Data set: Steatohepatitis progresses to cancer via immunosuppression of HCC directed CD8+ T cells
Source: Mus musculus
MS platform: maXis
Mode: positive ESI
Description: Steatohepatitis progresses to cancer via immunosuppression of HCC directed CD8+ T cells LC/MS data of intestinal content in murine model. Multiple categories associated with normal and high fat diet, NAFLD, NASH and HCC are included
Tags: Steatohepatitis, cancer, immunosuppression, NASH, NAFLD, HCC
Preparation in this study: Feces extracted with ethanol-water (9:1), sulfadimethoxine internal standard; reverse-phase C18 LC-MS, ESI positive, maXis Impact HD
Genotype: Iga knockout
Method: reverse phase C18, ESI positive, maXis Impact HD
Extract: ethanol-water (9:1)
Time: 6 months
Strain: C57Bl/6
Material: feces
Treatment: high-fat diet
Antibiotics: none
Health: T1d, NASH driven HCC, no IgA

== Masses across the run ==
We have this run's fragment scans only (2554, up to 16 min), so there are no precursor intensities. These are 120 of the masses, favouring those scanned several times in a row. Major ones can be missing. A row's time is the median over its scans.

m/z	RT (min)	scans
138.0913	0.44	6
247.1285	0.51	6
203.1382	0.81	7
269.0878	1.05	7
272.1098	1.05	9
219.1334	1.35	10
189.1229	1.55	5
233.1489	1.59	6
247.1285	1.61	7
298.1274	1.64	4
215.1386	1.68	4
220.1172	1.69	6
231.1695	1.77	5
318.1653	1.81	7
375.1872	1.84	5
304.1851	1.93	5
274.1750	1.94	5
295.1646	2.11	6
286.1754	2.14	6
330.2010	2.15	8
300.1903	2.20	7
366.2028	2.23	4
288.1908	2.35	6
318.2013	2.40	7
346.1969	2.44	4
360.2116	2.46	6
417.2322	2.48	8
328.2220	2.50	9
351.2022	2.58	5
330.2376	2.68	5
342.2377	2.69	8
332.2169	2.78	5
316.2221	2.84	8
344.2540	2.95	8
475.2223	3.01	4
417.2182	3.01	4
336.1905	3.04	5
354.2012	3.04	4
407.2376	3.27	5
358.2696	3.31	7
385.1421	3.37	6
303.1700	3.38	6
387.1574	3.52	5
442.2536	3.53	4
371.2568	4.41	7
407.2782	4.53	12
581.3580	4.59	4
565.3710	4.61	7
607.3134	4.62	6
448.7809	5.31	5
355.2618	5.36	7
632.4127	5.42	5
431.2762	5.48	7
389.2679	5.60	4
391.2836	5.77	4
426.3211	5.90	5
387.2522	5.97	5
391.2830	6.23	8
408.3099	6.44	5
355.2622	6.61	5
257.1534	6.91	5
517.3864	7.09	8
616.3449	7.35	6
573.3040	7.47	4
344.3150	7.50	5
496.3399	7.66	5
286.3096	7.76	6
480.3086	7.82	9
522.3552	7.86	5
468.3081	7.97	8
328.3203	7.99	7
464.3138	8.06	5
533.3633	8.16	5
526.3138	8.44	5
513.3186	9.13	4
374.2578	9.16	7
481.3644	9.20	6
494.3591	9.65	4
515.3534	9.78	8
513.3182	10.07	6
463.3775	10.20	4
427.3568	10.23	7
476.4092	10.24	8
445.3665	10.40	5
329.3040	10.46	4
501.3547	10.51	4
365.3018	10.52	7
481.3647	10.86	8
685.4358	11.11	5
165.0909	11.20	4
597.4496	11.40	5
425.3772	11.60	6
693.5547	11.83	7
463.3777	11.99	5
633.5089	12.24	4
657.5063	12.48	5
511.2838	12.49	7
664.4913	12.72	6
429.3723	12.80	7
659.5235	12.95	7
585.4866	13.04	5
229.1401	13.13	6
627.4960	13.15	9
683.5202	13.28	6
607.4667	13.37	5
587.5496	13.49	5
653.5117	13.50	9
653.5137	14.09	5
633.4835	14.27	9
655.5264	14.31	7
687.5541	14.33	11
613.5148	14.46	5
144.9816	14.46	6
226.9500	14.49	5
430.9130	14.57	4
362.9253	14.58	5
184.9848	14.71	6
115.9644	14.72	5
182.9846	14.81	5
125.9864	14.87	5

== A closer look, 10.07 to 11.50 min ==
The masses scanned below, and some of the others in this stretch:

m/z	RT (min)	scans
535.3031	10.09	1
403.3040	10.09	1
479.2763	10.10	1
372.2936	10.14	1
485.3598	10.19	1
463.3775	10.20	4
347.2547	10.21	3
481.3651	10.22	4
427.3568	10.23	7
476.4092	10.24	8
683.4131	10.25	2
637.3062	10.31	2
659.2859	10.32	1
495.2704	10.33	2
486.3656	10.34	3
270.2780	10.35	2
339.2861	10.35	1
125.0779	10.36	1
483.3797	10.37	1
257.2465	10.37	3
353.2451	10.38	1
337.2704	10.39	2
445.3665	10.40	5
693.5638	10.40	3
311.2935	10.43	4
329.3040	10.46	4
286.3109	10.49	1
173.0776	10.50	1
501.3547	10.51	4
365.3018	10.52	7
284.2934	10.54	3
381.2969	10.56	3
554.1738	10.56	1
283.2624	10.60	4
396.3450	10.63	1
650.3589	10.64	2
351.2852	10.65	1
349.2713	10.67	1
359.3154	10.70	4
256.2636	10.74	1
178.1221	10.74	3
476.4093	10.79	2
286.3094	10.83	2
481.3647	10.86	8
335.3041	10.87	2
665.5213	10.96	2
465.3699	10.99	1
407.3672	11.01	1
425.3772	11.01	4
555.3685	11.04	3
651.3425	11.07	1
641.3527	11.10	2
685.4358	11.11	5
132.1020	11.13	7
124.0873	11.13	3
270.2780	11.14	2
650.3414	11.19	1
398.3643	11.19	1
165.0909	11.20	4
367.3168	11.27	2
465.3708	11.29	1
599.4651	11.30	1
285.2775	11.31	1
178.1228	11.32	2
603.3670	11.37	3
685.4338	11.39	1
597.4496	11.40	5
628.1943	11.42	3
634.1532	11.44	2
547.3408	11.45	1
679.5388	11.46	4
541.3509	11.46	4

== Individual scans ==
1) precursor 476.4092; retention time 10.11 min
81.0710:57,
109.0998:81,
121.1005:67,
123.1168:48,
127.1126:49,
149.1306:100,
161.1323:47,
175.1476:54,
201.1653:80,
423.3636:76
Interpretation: The ion is C30H54NO3+.

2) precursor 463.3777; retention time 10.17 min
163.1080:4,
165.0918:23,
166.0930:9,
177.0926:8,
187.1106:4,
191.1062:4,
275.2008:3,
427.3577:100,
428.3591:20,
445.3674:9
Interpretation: The ion is C29H51O4+. Confidence 1.00. Class: Prenol lipids.
Assigned peaks: 445.3674 = C29H49O3+ | 427.3577 = C29H47O2+ | 191.1062 = C12H15O2+ | 165.0918 = C10H13O2+

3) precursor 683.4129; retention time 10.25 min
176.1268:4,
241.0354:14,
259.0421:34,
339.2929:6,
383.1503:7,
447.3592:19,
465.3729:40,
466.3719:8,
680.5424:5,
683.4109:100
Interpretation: Best ion formula, uncertain: C38H60NaO9+. Confidence 0.82.
Assigned peaks: 683.4109 = C38H60NaO9+ precursor | 447.3592 = C30H48NaO+ | 259.0421 = C8H12NaO8+ | 241.0354 = C10H9O7+

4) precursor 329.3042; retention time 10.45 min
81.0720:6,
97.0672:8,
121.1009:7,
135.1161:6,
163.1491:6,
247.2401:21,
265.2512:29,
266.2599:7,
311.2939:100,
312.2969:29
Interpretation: C20H41O3+; most likely C20H40O3 as [M+H]+. No structure assigned. Confidence 0.97. Class: Fatty Acyls.
Possible structures for C20H40O3 [M+H]+ (probability): 9% ethyl 12-hydroxyoctadecanoate, CCCCCCC(O)CCCCCCCCCCC(=O)OCC | 7% ethyl 10-hydroxyoctadecanoate, CCCCCCCCC(O)CCCCCCCCC(=O)OCC | 6% ethyl 9-hydroxyoctadecanoate, CCCCCCCCCC(O)CCCCCCCC(=O)OCC | 78% other
Assigned peaks: 311.2939 = C20H39O2+ | 265.2512 = C18H33O+ | 163.1491 = C12H19+ | 135.1161 = C10H15+ | 121.1009 = C9H13+

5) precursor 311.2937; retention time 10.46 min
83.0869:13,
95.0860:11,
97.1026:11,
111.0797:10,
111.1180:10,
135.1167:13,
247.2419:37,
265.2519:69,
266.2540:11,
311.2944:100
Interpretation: Appears at about the same time as scan 4, and the two masses fit one molecule, C20H40O3, as [M+H]+ there and [M+H-H2O]+ here. The ion is then C20H39O2+.
Assigned peaks: 311.2944 = C20H39O2+ precursor | 265.2519 = C18H33O+ | 247.2419 = C18H31+ | 135.1167 = C10H15+ | 111.0797 = C7H11O+ | 95.0860 = C7H11+

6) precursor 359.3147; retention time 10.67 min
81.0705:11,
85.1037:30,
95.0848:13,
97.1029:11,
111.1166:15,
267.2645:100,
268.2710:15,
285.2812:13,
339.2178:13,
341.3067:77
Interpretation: The ion is C21H43O4+. Some main peaks are unassigned, so the spectrum may be mixed.

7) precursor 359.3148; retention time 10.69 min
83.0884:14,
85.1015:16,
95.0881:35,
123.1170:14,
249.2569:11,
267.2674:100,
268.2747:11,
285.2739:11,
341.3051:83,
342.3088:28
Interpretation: Tentatively the lipid MG 18:0 (C21H42O4, [M+H]+). This scan alone may not settle the call. Confidence 0.52.
Assigned peaks: 341.3051 = C21H41O3+ | 267.2674 = C18H35O+ | 249.2569 = C18H33+ | 123.1170 = C9H15+ | 85.1015 = C6H13+

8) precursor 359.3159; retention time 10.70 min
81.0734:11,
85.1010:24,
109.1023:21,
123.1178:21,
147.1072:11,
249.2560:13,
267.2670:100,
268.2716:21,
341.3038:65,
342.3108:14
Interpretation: The ion is C21H43O4+. Confidence 0.98.
Assigned peaks: 341.3038 = C21H41O3+ | 267.2670 = C18H35O+ | 123.1178 = C9H15+ | 85.1010 = C6H13+

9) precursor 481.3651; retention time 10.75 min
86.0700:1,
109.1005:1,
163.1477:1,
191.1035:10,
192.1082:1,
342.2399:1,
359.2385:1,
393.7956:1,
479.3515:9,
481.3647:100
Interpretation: Best ion formula, uncertain: C30H50NaO3+. This ion alone may not settle the call.

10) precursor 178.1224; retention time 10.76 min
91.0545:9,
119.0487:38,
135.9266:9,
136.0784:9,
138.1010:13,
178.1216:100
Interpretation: The ion is C11H16NO+. Confidence 1.00.
Assigned peaks: 178.1216 = C11H16NO+ precursor | 119.0487 = C8H7O+ | 91.0545 = C7H7+

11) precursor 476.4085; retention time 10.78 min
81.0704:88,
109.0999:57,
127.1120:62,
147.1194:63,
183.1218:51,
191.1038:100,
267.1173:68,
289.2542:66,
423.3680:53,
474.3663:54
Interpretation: Best ion formula, uncertain: C30H54NO3+. Some main peaks are unassigned, so the spectrum may be mixed.

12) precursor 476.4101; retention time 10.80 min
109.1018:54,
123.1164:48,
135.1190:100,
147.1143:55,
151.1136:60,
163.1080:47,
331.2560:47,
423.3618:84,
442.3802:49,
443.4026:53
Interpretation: Best ion formula, uncertain: C30H54NO3+. This scan alone may not settle the call. Some main peaks are unassigned, so the spectrum may be mixed.

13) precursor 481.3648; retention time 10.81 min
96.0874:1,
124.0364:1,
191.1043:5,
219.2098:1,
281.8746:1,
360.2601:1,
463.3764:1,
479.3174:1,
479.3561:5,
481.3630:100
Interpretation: Best ion formula, uncertain: C30H50NaO3+. This ion alone may not settle the call.

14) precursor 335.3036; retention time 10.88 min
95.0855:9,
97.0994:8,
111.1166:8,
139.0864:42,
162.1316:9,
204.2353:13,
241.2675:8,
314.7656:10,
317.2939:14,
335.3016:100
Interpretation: Neutral losses: H2O to 317.2939. Low-mass fragments fit 111.1166 C8H15+, 95.0855 C7H11+.

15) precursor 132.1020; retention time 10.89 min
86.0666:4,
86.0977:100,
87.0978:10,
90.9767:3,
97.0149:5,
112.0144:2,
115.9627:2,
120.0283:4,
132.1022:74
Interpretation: The ion is C6H14NO2+. This scan alone may not settle the call.

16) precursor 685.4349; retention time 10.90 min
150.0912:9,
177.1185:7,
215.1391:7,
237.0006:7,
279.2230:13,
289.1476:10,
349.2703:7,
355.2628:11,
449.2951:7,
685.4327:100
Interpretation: Best ion formula, uncertain: C42H63NaO4P+. This ion alone may not settle the call.

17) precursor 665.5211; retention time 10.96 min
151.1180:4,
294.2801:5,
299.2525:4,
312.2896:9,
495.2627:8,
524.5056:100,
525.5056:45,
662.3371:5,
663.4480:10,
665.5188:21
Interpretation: C35H74N2O7P+; most likely C35H73N2O7P as [M+H]+. No structure assigned. Confidence 0.92. Class: Organic phosphoric acids and derivatives.
Assigned peaks: 665.5188 = C35H74N2O7P+ precursor | 524.5056 = C33H66NO3+ | 312.2896 = C19H38NO2+ | 294.2801 = C19H36NO+

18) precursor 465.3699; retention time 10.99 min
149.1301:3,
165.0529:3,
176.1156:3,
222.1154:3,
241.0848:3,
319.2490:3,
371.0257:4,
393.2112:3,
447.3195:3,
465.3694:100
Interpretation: The ion is C30H50NaO2+. This ion alone may not settle the call.

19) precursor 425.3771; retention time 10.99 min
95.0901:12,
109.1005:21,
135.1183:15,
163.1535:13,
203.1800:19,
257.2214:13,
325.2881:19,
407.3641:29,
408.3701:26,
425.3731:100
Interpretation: Low-mass fragments fit 109.1005 C8H13+.

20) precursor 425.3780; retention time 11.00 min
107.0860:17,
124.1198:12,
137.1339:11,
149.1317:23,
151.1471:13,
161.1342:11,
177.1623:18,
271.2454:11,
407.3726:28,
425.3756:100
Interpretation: The ion is C30H49O+. This scan alone may not settle the call.

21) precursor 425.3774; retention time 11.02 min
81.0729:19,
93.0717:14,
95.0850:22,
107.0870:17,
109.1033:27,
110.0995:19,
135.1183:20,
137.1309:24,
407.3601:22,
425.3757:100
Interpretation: Best ion formula, uncertain: C30H49O+. Some main peaks are unassigned, so the spectrum may be mixed.

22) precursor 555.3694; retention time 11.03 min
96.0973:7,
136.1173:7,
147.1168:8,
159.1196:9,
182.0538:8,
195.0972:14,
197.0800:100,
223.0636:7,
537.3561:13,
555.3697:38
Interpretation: Best ion formula, uncertain: C34H51O6+. This scan alone may not settle the call. Confidence 0.80.
Assigned peaks: 555.3697 = C34H51O6+ precursor | 537.3561 = C34H49O5+ | 197.0800 = C10H13O4+ | 147.1168 = C11H15+

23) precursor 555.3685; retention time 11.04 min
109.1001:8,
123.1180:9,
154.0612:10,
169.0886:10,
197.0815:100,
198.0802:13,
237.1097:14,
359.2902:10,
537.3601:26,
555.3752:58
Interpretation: Neutral losses: H2O to 537.3601.

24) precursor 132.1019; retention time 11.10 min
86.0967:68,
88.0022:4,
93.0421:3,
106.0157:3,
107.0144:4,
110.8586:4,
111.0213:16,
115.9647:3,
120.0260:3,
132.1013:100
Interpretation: C6H14NO2+; most likely C6H13NO2 as [M+H]+. No structure assigned. Confidence 0.92. Class: Carboxylic acids and derivatives. This scan alone may not settle the call.
Possible structures for C6H13NO2 [M+H]+ (probability): 16% Leucine, CC(C)CC(N)C(=O)O | 3% Isoleucine, CCC(C)C(N)C(=O)O | 81% other
Assigned peaks: 132.1013 = C6H14NO2+ precursor | 86.0967 = C5H12N+

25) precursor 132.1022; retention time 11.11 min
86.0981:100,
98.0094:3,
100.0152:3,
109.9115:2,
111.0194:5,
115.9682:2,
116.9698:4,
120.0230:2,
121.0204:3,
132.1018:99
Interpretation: The ion is C6H14NO2+. This scan alone may not settle the call.

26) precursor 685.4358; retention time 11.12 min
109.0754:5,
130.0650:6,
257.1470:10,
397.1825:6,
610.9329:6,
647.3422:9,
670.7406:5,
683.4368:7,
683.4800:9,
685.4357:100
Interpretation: Best ion formula, uncertain: C42H63NaO4P+. This ion alone may not settle the call.

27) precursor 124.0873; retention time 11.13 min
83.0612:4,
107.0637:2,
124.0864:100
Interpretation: Best ion formula, uncertain: C6H10N3+. This scan alone may not settle the call. Confidence 0.61.
Assigned peaks: 124.0864 = C6H10N3+ precursor | 83.0612 = C4H7N2+

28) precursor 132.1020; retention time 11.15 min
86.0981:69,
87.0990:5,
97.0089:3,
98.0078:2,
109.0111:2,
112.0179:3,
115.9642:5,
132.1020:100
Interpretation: The ion is C6H14NO2+. This scan alone may not settle the call.

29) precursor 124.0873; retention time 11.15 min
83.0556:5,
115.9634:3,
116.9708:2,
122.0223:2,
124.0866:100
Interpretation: Best ion formula, uncertain: C6H10N3+. This scan alone may not settle the call.

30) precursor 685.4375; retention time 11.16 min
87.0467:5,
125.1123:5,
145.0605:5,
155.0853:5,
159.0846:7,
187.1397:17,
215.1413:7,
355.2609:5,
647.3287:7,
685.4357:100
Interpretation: Best ion formula, uncertain: C42H63NaO4P+. This ion alone may not settle the call.

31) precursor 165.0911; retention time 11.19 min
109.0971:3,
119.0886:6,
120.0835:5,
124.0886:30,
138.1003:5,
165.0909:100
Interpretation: C10H13O2+; most likely C10H12O2 as [M+H]+. No structure assigned. Confidence 0.88.
Possible structures for C10H12O2 [M+H]+ (probability): 12% 9,9-dimethyloxonin-2-one, CC1(C)C=CC=CC=CC(=O)O1 | 4% 2-phenylbutyric acid, CCC(C(=O)O)c1ccccc1 | 4% spiro[bicyclo[2.2.1]hept-2-ene-5,3'-oxolane]-2'-one, O=C1OCCC12CC1C=CC2C1 | 80% other

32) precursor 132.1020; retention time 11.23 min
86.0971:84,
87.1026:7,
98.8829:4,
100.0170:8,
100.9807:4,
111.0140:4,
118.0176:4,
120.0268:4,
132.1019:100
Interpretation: C6H14NO2+; most likely C6H13NO2 as [M+H]+. No structure assigned. Confidence 0.83. Class: Carboxylic acids and derivatives. This scan alone may not settle the call.
Possible structures for C6H13NO2 [M+H]+ (probability): 17% Leucine, CC(C)CC(N)C(=O)O | 4% Isoleucine, CCC(C)C(N)C(=O)O | 79% other
Assigned peaks: 132.1019 = C6H14NO2+ precursor | 86.0971 = C5H12N+

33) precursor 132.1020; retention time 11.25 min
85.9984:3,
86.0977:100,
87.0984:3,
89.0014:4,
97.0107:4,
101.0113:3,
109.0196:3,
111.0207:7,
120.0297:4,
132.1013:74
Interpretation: The ion is C6H14NO2+. This scan alone may not settle the call.

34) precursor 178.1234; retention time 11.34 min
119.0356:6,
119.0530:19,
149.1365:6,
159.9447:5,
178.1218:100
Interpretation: The ion is C11H16NO+. This scan alone may not settle the call.

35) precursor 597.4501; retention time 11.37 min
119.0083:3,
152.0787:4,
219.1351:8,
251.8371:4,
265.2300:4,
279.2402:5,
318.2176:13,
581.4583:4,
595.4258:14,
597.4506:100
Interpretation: Best ion formula, uncertain: C38H61O5+. This scan alone may not settle the call.

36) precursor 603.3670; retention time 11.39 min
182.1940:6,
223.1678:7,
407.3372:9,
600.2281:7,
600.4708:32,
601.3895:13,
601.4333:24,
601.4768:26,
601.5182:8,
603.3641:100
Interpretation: Unassigned.

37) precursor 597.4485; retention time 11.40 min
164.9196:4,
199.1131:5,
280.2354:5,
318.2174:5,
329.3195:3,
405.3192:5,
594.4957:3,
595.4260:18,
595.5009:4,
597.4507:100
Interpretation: Best ion formula, uncertain: C38H61O5+. This scan alone may not settle the call.

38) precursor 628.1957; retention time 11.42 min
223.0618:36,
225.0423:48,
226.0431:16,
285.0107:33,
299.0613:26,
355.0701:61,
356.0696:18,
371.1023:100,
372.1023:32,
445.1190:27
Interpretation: Reads as siloxane background ion. Confidence 0.95.

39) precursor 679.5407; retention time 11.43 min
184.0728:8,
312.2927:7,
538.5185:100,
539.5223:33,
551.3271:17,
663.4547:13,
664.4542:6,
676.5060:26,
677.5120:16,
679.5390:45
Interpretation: The ion is C36H76N2O7P+. This scan alone may not settle the call.

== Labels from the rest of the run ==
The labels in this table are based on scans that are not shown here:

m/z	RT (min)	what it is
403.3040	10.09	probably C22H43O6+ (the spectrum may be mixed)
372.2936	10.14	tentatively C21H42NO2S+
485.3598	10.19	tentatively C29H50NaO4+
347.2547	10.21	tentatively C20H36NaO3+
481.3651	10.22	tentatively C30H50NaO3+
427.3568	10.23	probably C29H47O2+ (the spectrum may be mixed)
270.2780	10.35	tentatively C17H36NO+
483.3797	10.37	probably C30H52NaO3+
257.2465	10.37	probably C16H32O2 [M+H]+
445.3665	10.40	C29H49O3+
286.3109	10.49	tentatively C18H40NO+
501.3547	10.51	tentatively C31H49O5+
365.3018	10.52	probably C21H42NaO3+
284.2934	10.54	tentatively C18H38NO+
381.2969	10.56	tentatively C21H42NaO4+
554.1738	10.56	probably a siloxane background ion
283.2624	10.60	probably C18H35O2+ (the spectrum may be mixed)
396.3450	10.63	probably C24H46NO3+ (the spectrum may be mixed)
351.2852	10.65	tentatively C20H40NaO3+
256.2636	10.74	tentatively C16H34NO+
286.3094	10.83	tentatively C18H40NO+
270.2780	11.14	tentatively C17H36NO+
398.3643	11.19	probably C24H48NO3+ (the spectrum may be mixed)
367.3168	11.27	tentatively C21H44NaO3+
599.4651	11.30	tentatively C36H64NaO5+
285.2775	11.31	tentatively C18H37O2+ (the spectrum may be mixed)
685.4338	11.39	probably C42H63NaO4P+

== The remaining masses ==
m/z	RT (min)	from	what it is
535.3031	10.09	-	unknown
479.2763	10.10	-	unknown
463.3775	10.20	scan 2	C29H51O4+
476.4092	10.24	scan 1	probably C30H54NO3+
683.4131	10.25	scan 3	tentatively C38H60NaO9+
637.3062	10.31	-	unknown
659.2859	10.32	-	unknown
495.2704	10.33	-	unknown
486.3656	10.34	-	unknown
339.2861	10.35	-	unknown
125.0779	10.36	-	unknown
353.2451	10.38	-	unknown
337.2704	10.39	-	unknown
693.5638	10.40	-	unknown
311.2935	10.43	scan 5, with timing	probably [M+H-H2O]+ of the molecule that gives 329.3040 (C20H40O3)
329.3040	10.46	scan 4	probably C20H40O3 [M+H]+
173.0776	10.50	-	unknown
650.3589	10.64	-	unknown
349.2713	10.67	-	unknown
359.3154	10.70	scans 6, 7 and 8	tentatively MG 18:0, C21H42O4 [M+H]+
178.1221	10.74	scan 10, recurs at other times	C11H16NO+ (perhaps background, or a peak's tail)
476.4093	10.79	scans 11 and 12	tentatively C30H54NO3+ (the spectrum may be mixed)
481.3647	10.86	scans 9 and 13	tentatively C30H50NaO3+
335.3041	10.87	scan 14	unknown
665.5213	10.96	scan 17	probably C35H73N2O7P [M+H]+
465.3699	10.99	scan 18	probably C30H50NaO2+
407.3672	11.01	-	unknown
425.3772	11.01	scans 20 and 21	probably C30H49O+
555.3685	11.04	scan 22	tentatively C34H51O6+
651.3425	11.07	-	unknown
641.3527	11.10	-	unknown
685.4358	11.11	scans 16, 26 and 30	tentatively C42H63NaO4P+
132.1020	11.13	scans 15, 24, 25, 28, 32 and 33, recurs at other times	probably C6H13NO2 [M+H]+ (perhaps background, or a peak's tail)
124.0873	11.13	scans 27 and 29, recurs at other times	tentatively C6H10N3+ (perhaps background, or a peak's tail)
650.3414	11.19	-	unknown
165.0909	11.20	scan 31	probably C10H12O2 [M+H]+
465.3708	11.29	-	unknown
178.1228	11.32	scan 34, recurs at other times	probably C11H16NO+ (perhaps background, or a peak's tail)
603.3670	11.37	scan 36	unknown
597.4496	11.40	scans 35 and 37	tentatively C38H61O5+
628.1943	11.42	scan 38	probably a siloxane background ion
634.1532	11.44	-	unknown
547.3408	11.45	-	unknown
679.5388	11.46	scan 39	probably C36H76N2O7P+
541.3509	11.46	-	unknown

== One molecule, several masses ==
- At 10.46 min, 2 masses probably come from one molecule, C20H40O3: 329.3040 [M+H]+ and 311.2935 [M+H-H2O]+.